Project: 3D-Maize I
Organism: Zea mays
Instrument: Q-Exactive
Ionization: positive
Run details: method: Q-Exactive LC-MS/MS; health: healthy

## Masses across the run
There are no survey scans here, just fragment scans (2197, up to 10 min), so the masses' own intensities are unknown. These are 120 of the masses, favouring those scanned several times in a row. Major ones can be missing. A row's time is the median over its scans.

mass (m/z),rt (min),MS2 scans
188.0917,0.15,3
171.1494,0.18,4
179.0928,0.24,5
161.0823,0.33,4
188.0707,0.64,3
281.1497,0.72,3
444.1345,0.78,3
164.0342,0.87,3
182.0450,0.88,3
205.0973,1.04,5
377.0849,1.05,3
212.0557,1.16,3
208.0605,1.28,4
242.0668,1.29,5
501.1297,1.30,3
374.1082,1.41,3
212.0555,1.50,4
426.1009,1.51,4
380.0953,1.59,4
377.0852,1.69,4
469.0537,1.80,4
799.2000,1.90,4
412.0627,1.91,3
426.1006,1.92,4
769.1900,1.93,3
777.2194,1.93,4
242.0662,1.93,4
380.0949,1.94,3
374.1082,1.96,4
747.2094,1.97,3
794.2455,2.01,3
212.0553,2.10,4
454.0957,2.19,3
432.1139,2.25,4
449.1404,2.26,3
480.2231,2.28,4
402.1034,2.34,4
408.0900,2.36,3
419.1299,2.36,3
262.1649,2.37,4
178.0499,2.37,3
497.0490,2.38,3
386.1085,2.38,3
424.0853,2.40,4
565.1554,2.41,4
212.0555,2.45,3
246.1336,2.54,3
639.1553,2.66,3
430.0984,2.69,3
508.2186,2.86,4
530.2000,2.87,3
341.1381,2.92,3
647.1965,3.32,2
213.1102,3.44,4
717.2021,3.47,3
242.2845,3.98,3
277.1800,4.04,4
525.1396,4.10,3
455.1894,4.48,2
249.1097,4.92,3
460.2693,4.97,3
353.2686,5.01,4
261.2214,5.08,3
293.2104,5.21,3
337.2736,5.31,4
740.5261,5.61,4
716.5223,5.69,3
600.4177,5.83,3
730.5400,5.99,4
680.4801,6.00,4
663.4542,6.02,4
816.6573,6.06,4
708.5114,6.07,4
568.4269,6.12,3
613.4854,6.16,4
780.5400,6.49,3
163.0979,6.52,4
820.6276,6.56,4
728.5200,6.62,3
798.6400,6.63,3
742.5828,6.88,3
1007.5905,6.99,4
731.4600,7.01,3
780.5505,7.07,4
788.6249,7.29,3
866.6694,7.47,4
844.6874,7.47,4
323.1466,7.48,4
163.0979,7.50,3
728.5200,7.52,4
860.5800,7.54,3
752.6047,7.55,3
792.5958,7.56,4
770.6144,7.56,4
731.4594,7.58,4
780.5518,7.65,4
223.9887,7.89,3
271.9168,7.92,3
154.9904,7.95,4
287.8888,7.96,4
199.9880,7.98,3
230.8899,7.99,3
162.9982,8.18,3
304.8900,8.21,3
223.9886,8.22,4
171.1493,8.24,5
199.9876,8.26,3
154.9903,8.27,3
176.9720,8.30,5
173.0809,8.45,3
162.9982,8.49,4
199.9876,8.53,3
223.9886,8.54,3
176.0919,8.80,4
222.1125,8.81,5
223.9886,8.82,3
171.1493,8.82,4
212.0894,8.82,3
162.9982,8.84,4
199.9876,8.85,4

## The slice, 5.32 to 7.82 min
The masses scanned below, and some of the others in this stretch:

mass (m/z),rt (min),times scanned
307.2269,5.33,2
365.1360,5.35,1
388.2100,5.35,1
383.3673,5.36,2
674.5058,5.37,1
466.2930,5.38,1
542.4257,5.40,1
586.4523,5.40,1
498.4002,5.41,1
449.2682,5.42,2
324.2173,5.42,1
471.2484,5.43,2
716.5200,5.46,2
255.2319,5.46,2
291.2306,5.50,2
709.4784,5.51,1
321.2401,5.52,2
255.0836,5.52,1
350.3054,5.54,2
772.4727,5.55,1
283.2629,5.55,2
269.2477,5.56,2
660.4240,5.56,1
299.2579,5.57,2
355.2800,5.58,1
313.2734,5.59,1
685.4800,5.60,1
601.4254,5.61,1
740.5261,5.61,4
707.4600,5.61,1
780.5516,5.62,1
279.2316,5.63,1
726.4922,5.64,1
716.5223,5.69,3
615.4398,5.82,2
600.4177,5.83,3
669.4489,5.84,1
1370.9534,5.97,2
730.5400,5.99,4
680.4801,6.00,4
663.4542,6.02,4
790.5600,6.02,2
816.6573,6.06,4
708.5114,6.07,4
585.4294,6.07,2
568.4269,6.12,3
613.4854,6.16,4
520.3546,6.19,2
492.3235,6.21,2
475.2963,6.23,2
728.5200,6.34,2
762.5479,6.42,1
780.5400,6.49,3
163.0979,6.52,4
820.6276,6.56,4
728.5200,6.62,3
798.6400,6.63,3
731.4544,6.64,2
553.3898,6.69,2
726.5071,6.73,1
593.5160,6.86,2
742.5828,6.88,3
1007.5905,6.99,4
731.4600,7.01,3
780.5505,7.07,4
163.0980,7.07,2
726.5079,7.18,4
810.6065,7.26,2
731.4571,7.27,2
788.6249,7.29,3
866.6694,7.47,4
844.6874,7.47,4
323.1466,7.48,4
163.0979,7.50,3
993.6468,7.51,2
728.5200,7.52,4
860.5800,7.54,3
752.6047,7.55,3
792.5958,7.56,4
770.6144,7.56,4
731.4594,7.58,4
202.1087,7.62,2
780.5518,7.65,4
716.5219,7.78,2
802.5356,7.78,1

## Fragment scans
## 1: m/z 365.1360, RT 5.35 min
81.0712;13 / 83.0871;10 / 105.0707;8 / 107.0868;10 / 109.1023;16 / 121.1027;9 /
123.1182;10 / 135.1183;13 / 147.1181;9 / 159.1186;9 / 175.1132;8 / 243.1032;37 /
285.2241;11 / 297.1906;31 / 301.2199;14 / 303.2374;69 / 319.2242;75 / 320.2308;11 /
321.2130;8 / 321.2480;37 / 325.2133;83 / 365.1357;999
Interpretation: Best ion formula, uncertain: C20H22NaO5+. This scan alone may not settle the call.

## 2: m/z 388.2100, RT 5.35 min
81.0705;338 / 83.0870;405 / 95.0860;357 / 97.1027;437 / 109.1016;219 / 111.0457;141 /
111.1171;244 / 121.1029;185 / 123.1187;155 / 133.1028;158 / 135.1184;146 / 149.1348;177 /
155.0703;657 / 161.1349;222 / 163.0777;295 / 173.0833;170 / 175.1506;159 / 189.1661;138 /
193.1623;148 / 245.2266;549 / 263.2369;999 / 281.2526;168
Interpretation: Small ions: 111.1171 C8H15+, 109.1016 C8H13+, 95.0860 C7H11+, 81.0705 C6H9+. No formula scored well. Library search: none.

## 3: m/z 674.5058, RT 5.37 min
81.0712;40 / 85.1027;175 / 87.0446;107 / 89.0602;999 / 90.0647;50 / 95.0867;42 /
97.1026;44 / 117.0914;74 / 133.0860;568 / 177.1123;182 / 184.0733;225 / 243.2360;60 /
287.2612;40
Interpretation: Fragments: 177.1123 C8H17O4+, 133.0860 C6H13O3+, 117.0914 C6H13O2+, 95.0867 C7H11+, 89.0602 C4H9O2+, 87.0446 C4H7O2+. [M+NH4]+ of C33H68O12; a weak lead is CCCCCCCCCCCOCCOCCOCCOCCOCCOCCOCCOCCOCCOCCOCCO or something close to it. Likely class: Organooxygen compounds.

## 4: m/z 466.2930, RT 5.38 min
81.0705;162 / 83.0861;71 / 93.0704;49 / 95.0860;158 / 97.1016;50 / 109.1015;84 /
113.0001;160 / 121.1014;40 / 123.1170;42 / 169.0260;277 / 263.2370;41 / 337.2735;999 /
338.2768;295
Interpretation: [M+NH4]+ of C22H41O7P; a weak lead is CCCCCC=CCC=CCCCCCCCC(=O)OCC(O)COP(=O)(O)OC or something close to it.

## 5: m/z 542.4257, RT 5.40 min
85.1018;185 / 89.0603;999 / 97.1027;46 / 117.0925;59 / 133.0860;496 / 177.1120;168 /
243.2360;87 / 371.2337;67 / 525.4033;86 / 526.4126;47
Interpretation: Assigned ions: 133.0860 C6H13O3+, 89.0603 C4H9O2+. [M+NH4]+ of C27H56O9; a weak lead is CCCCCCCCCCCOCCOCCOCCOCCOCCOCCOCCOCCO or something close to it.

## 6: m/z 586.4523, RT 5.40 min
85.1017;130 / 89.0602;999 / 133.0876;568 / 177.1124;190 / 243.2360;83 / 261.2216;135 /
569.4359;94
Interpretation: [M+NH4]+ of C29H60O10; a weak lead is CCCCCCCCCCCOCCOCCOCCOCCOCCOCCOCCOCCOCCO or something close to it. This scan alone may not settle the call.

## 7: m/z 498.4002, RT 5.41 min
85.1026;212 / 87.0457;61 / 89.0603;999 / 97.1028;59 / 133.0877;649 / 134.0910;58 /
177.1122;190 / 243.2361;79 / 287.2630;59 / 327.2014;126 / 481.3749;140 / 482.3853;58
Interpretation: Mass differences fit NH3 to 481.3749. Best ion formula, uncertain: C25H56NO8+. The call may need more than this one scan.
Chance of each structure for C25H52O8 [M+NH4]+: CCCCCCCCCCCOCCOCCOCCOCCOCCOCCOCCO: 0.20; other: 0.80

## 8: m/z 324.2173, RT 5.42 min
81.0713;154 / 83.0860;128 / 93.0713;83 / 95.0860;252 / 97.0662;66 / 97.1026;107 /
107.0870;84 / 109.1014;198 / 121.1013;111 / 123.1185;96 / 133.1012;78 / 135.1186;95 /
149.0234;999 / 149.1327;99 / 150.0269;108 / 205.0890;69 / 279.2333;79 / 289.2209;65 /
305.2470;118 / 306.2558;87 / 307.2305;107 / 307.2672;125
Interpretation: Assigned product ions: 149.0234 C8H5O3+, 109.1014 C8H13+, 95.0860 C7H11+, 83.0860 C6H11+. Likely formula C18H26O4 ([M+NH4]+, ion C18H30NO4+). Likely class: Benzene and substituted derivatives.
Chance of each structure for C18H26O4 [M+NH4]+: 1-O-butyl 2-O-hexyl benzene-1,2-dicarboxylate, CCCCCCOC(=O)c1ccccc1C(=O)OCCCC: 0.11; other: 0.89

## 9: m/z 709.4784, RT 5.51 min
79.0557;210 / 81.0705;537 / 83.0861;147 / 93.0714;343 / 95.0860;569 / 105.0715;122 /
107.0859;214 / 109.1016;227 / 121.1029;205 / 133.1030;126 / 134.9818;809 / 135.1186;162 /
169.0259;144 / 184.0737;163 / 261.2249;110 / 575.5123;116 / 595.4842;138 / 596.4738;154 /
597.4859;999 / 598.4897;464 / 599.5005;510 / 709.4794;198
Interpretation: [M+Na]+ of C38H71O8P; probably CCCCCC=CCC=CCCCCCCCC(=O)OC(COC(=O)CCCCCCCCCCCCCCC)COP(=O)(O)OC or a near isomer.
Chance of each structure for C38H71O8P [M+Na]+: CCCCCC=CCC=CCCCCCCCC(=O)OC(COC(=O)CCCCCCCCCCCCCCC)COP(=O)(O)OC: 0.06; CCCCCC=CCC=CCCCCCCCCCC(=O)OC(COC(=O)CCCCCCCCCCCCC)COP(=O)(O)OC: 0.04; CCCCCCC=CCC=CCCCCCCCC(=O)OC(COC(=O)CCCCCCCCCCCCCC)COP(=O)(O)OC: 0.04; other: 0.86

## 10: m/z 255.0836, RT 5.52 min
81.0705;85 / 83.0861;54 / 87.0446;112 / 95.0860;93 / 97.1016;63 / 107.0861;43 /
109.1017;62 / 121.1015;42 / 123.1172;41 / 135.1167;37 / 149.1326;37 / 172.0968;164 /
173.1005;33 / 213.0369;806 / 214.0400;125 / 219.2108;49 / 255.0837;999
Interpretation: Mass differences fit C3H6 to 213.0369. Small ions: 97.1016 C7H13+, 95.0860 C7H11+, 87.0446 C4H7O2+, 83.0861 C6H11+, 81.0705 C6H9+. Formula candidates: C16H15OS+, score 0.30. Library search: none.

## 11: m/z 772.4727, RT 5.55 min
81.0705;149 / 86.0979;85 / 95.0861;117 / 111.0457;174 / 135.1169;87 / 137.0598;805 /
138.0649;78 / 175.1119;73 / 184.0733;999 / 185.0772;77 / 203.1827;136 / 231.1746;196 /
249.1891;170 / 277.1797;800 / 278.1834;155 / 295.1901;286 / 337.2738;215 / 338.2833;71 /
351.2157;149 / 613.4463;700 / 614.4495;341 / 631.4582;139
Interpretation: Small ions: 135.1169 C10H15+, 95.0861 C7H11+, 81.0705 C6H9+. No formula scored well. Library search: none.

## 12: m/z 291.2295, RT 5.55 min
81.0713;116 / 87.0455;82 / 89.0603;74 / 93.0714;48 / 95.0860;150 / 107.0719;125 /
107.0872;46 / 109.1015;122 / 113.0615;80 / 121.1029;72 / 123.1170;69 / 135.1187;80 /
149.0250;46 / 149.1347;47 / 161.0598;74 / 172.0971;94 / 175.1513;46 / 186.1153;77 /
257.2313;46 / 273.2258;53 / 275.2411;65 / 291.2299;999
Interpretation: Ion formula C17H32NaO2+; adduct and structure open. Another ion of the same compound would help confirm this.

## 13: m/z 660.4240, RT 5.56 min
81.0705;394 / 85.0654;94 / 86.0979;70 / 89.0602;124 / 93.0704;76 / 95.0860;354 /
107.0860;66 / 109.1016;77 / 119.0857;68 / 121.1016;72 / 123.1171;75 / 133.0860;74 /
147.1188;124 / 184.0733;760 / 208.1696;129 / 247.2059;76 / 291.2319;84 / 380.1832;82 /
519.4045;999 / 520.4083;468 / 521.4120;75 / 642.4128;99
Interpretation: Mass differences fit C2H8NO4P to 519.4045. Best ion formula, uncertain: C34H63NO9P+.

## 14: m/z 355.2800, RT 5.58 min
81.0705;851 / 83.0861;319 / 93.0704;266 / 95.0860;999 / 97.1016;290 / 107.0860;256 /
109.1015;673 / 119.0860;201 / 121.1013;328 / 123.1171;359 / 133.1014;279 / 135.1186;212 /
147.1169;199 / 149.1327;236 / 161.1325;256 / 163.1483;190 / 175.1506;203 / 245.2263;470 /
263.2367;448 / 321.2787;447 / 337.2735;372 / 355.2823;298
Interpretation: Small ions: 123.1171 C9H15+, 121.1013 C9H13+, 109.1015 C8H13+, 95.0860 C7H11+, 81.0705 C6H9+. No formula scored well. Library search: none. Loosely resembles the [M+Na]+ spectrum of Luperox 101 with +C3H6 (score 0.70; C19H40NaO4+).

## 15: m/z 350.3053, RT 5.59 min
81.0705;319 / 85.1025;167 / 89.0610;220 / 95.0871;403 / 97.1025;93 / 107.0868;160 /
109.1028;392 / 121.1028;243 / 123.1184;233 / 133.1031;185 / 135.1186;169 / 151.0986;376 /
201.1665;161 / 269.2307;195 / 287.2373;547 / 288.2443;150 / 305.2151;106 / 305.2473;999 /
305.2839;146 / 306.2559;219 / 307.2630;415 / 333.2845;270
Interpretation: Mass differences fit CH3NO to 305.2839, C2H7N to 305.2473. Likely formula C22H36O2 ([M+NH4]+, ion C22H40NO2+).

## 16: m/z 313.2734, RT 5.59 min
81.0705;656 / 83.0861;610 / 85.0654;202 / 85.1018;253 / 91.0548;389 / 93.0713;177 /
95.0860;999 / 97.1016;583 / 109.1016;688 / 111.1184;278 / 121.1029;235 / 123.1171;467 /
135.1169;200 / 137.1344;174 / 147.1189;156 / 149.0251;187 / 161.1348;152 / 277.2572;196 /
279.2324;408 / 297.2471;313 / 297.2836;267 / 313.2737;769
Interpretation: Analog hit: FA 18:1;O2 | [M+H-H2O]+ | delta +16.0313 | +CH4. 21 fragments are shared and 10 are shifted. Ion formula C19H37O3+. The scaffold is a hypothesis.

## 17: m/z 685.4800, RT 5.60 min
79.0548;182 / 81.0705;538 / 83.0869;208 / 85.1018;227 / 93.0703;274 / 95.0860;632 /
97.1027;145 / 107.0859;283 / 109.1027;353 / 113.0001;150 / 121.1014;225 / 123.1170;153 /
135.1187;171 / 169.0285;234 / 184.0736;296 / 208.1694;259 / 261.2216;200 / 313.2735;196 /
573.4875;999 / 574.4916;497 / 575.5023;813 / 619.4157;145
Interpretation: Peaks explained: 575.5023 C37H67O4+, 573.4875 C37H65O4+, 95.0860 C7H11+, 81.0705 C6H9+. [M+H]+ of C38H69O8P; a weak lead is CCC=CCC=CCC=CCCCCCCCC(=O)OC(COC(=O)CCCCCCCCCCCCCCC)COP(=O)(O)OC or something close to it.

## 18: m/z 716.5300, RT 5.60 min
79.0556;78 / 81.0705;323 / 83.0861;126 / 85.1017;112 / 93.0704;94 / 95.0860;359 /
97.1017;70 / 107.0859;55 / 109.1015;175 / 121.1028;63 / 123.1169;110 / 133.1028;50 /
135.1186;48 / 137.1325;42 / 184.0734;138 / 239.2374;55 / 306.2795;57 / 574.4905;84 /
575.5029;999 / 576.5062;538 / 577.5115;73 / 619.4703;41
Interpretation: Small ions: 109.1015 C8H13+, 95.0860 C7H11+, 85.1017 C6H13+, 83.0861 C6H11+, 81.0705 C6H9+. No formula scored well. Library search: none.

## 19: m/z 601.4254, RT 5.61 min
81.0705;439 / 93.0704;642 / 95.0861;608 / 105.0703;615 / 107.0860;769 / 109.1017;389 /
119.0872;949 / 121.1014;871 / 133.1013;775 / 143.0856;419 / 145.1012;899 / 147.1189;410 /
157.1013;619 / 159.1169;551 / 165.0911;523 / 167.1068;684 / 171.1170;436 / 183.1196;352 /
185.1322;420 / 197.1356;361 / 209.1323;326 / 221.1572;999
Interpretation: Assigned product ions: 167.1068 C10H15O2+, 145.1012 C11H13+, 133.1013 C10H13+, 121.1014 C9H13+, 107.0860 C8H11+, 93.0704 C7H9+. Ion formula C40H57O4+; adduct and structure open. Likely class: Prenol lipids.

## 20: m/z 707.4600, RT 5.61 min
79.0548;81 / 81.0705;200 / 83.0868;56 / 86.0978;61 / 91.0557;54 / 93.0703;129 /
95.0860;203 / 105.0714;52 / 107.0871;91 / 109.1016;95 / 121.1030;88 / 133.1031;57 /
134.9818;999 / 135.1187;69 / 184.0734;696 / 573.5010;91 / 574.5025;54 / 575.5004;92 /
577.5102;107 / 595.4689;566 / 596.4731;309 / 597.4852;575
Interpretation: Small ions: 109.1016 C8H13+, 95.0860 C7H11+, 93.0703 C7H9+, 81.0705 C6H9+, 79.0548 C6H7+. No formula scored well. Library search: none.

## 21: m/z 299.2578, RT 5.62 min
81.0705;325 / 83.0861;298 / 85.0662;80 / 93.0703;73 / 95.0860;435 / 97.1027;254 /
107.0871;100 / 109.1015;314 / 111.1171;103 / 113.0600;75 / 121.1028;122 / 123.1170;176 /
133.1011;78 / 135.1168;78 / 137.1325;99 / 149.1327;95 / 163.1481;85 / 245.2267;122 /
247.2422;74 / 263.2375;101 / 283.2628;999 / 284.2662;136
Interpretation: Mass differences fit 2 H2O to 263.2375, 3 H2O to 245.2267. Assigned product ions: 245.2267 C18H29+, 123.1170 C9H15+, 109.1015 C8H13+, 95.0860 C7H11+, 83.0861 C6H11+, 81.0705 C6H9+. Likely formula C18H34O3 ([M+H]+, ion C18H35O3+).

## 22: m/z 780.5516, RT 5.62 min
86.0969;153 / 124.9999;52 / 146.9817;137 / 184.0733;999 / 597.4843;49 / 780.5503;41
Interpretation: Probably PC 36:5, C44H78NO8P, as [M+H]+.

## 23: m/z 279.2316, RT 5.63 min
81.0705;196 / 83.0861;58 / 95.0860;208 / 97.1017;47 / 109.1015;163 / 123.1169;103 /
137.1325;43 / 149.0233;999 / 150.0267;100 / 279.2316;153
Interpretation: Ion formula C18H31O2+; adduct and structure open. Much of the strong signal is not assigned to this ion.

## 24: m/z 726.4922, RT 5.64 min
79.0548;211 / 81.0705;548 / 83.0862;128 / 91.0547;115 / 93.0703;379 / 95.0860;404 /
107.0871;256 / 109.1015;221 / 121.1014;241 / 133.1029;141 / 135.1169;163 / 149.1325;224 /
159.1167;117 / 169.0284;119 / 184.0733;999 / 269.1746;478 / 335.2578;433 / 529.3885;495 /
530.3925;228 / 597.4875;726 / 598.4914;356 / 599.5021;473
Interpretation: Small ions: 149.1325 C11H17+, 121.1014 C9H13+, 95.0860 C7H11+, 93.0703 C7H9+, 81.0705 C6H9+. No formula scored well. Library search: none.

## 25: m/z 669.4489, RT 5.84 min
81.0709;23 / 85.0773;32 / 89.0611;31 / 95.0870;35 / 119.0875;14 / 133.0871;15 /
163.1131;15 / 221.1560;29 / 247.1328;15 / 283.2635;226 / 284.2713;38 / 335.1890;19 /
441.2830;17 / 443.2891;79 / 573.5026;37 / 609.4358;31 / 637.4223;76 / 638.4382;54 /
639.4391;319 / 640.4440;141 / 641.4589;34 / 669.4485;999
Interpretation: Mass differences fit CH2O to 639.4391, CH4O to 637.4223. No formula scored well. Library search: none.

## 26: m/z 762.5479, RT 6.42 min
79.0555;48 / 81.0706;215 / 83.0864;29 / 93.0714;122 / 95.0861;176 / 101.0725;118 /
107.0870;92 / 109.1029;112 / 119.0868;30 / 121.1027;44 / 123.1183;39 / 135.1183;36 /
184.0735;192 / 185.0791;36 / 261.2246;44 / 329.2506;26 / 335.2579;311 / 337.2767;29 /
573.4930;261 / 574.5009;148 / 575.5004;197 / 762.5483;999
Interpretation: Lipid: PC O-36:7 (C44H76NO7P, [M+H]+).

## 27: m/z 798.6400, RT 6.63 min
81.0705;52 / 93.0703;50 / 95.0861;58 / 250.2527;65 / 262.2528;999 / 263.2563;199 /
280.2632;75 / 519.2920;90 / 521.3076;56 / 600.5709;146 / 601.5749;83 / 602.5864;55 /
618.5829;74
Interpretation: Fragment formulas: 601.5749 C44H73+, 280.2632 C18H34NO+, 262.2528 C18H32N+. A weak lead: HexCer 40:2;O3, C46H87NO9, [M+H]+.

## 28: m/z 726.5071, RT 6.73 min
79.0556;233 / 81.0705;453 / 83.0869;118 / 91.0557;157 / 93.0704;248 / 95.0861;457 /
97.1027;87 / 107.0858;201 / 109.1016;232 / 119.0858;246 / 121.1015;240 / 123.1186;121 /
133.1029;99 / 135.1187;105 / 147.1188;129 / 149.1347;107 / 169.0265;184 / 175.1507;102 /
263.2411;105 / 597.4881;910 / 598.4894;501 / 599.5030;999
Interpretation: Ion formula C40H73NO8P+; adduct and structure open.

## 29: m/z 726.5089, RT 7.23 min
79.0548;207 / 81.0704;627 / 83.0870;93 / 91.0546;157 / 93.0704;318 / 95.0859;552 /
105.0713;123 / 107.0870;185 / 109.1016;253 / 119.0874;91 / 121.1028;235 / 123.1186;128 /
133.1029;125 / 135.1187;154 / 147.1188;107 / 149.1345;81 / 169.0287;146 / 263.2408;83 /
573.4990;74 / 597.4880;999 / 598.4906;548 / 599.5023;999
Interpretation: Ion formula C40H73NO8P+; adduct and structure open. Likely class: Glycerophospholipids.

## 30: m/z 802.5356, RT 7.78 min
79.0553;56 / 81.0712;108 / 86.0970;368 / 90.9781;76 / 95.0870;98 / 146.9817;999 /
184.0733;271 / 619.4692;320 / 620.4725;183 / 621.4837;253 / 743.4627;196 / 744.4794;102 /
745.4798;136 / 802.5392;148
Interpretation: Likely formula C44H78NO8P ([M+Na]+, ion C44H78NNaO8P+).

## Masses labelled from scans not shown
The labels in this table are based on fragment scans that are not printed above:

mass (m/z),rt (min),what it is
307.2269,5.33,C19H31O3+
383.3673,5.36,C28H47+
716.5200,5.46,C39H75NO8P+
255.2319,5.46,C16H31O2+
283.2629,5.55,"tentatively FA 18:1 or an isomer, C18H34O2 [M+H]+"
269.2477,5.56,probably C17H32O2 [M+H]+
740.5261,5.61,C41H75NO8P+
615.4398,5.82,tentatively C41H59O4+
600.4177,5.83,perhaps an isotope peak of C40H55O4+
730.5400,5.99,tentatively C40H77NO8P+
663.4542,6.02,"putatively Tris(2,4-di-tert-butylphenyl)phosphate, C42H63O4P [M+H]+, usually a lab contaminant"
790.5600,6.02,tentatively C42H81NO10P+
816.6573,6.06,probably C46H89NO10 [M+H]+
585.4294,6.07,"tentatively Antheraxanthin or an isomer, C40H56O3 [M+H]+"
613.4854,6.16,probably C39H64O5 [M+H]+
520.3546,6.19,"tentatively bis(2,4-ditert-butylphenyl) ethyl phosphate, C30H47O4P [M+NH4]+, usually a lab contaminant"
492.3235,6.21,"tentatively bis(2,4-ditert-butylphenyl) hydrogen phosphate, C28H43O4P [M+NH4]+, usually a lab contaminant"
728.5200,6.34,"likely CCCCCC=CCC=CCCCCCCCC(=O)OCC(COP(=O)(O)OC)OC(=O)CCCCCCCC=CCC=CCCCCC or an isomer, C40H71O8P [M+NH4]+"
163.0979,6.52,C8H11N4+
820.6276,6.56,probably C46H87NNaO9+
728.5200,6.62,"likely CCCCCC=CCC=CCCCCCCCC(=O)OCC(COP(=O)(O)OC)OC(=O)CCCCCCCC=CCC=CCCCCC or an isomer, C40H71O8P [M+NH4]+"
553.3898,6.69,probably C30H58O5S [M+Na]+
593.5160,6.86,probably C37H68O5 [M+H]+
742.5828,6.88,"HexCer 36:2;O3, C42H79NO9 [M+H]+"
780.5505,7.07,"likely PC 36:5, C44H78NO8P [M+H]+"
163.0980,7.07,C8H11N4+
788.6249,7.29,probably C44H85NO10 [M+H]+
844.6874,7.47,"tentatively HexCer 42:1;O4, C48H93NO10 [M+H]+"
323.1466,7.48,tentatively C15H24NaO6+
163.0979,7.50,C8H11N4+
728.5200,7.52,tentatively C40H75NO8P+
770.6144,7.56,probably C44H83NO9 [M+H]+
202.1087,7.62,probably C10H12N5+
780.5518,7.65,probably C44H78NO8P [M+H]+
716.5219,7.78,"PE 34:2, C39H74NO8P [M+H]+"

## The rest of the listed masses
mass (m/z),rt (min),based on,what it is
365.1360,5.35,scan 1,tentatively C20H22NaO5+
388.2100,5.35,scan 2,unknown
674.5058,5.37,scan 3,"tentatively CCCCCCCCCCCOCCOCCOCCOCCOCCOCCOCCOCCOCCOCCOCCO or an isomer, C33H68O12 [M+NH4]+, usually a lab contaminant"
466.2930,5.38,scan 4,"tentatively CCCCCC=CCC=CCCCCCCCC(=O)OCC(O)COP(=O)(O)OC or an isomer, C22H41O7P [M+NH4]+"
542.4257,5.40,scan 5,"tentatively CCCCCCCCCCCOCCOCCOCCOCCOCCOCCOCCOCCO or an isomer, C27H56O9 [M+NH4]+, usually a lab contaminant"
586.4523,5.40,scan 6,"tentatively CCCCCCCCCCCOCCOCCOCCOCCOCCOCCOCCOCCOCCO or an isomer, C29H60O10 [M+NH4]+, usually a lab contaminant"
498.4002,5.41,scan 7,tentatively C25H56NO8+
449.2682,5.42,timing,probably [M+H]+ of the molecule that gives 466.2930 (tentatively CCCCCC=CCC=CCCCCCCCC(=O)OCC(O)COP(=O)(O)OC or an isomer)
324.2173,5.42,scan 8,probably C18H26O4 [M+NH4]+
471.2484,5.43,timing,probably [M+Na]+ of the molecule that gives 466.2930 (tentatively CCCCCC=CCC=CCCCCCCCC(=O)OCC(O)COP(=O)(O)OC or an isomer)
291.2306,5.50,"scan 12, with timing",probably [M+Na]+ of the molecule that gives 269.2477 (C17H32O2)
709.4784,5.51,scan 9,"likely CCCCCC=CCC=CCCCCCCCC(=O)OC(COC(=O)CCCCCCCCCCCCCCC)COP(=O)(O)OC or an isomer, C38H71O8P [M+Na]+"
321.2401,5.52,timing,probably [M+Na]+ of the molecule that gives 299.2579 (C18H34O3)
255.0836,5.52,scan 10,unknown
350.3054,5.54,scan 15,probably C22H36O2 [M+NH4]+
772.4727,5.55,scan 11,unknown
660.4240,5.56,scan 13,tentatively C34H63NO9P+
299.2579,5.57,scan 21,probably C18H34O3 [M+H]+
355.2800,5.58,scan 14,unknown
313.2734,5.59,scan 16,C19H37O3+
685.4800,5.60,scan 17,"tentatively CCC=CCC=CCC=CCCCCCCCC(=O)OC(COC(=O)CCCCCCCCCCCCCCC)COP(=O)(O)OC or an isomer, C38H69O8P [M+H]+"
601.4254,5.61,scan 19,C40H57O4+
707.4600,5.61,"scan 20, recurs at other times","unknown (perhaps background, or a peak's tail)"
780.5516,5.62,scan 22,"likely PC 36:5, C44H78NO8P [M+H]+"
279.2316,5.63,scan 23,probably C18H31O2+ (the spectrum may be mixed)
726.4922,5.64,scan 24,unknown
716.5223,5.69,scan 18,unknown
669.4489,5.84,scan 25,unknown
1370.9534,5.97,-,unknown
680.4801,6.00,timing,"probably [M+NH4]+ of the molecule that gives 663.4542 (putatively Tris(2,4-di-tert-butylphenyl)phosphate), usually a lab contaminant"
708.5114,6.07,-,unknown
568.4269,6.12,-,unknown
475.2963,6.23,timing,"probably [M+H]+ of the molecule that gives 492.3235 (C28H43O4P), usually a lab contaminant"
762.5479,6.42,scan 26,"PC O-36:7, C44H76NO7P [M+H]+"
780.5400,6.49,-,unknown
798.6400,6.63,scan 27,"tentatively HexCer 40:2;O3, C46H87NO9 [M+H]+"
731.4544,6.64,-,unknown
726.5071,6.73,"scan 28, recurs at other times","C40H73NO8P+ (perhaps background, or a peak's tail)"
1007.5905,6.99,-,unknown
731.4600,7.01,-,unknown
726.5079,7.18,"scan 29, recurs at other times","C40H73NO8P+ (perhaps background, or a peak's tail)"
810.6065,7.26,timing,probably [M+Na]+ of the molecule that gives 788.6249 (C44H85NO10)
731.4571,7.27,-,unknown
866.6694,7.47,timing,probably [M+Na]+ of the molecule that gives 844.6874 (tentatively HexCer 42:1;O4)
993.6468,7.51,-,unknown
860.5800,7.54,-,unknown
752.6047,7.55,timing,probably [M+H-H2O]+ of the molecule that gives 770.6144 (C44H83NO9)
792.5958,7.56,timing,probably [M+Na]+ of the molecule that gives 770.6144 (C44H83NO9)
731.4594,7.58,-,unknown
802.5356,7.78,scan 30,probably C44H78NO8P [M+Na]+

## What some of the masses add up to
- At 5.38 min, 3 masses probably come from one molecule, tentatively CCCCCC=CCC=CCCCCCCCC(=O)OCC(O)COP(=O)(O)OC or an isomer (C22H41O7P): 466.2930 [M+NH4]+, 449.2682 [M+H]+ and 471.2484 [M+Na]+.
- At 5.56 min, 2 masses probably come from one molecule, C17H32O2: 269.2477 [M+H]+ and 291.2306 [M+Na]+.
- At 5.57 min, 2 masses probably come from one molecule, C18H34O3: 299.2579 [M+H]+ and 321.2401 [M+Na]+.
- At 6.02 min, 2 masses probably come from one molecule, putatively Tris(2,4-di-tert-butylphenyl)phosphate (C42H63O4P), usually a lab contaminant: 663.4542 [M+H]+ and 680.4801 [M+NH4]+.
- At 6.21 min, 2 masses probably come from one molecule, tentatively bis(2,4-ditert-butylphenyl) hydrogen phosphate (C28H43O4P), usually a lab contaminant: 492.3235 [M+NH4]+ and 475.2963 [M+H]+.
- At 7.29 min, 2 masses probably come from one molecule, C44H85NO10: 788.6249 [M+H]+ and 810.6065 [M+Na]+.
- At 7.47 min, 2 masses probably come from one molecule, tentatively HexCer 42:1;O4 (C48H93NO10): 844.6874 [M+H]+ and 866.6694 [M+Na]+.
- At 7.56 min, 3 masses probably come from one molecule, C44H83NO9: 770.6144 [M+H]+, 792.5958 [M+Na]+ and 752.6047 [M+H-H2O]+.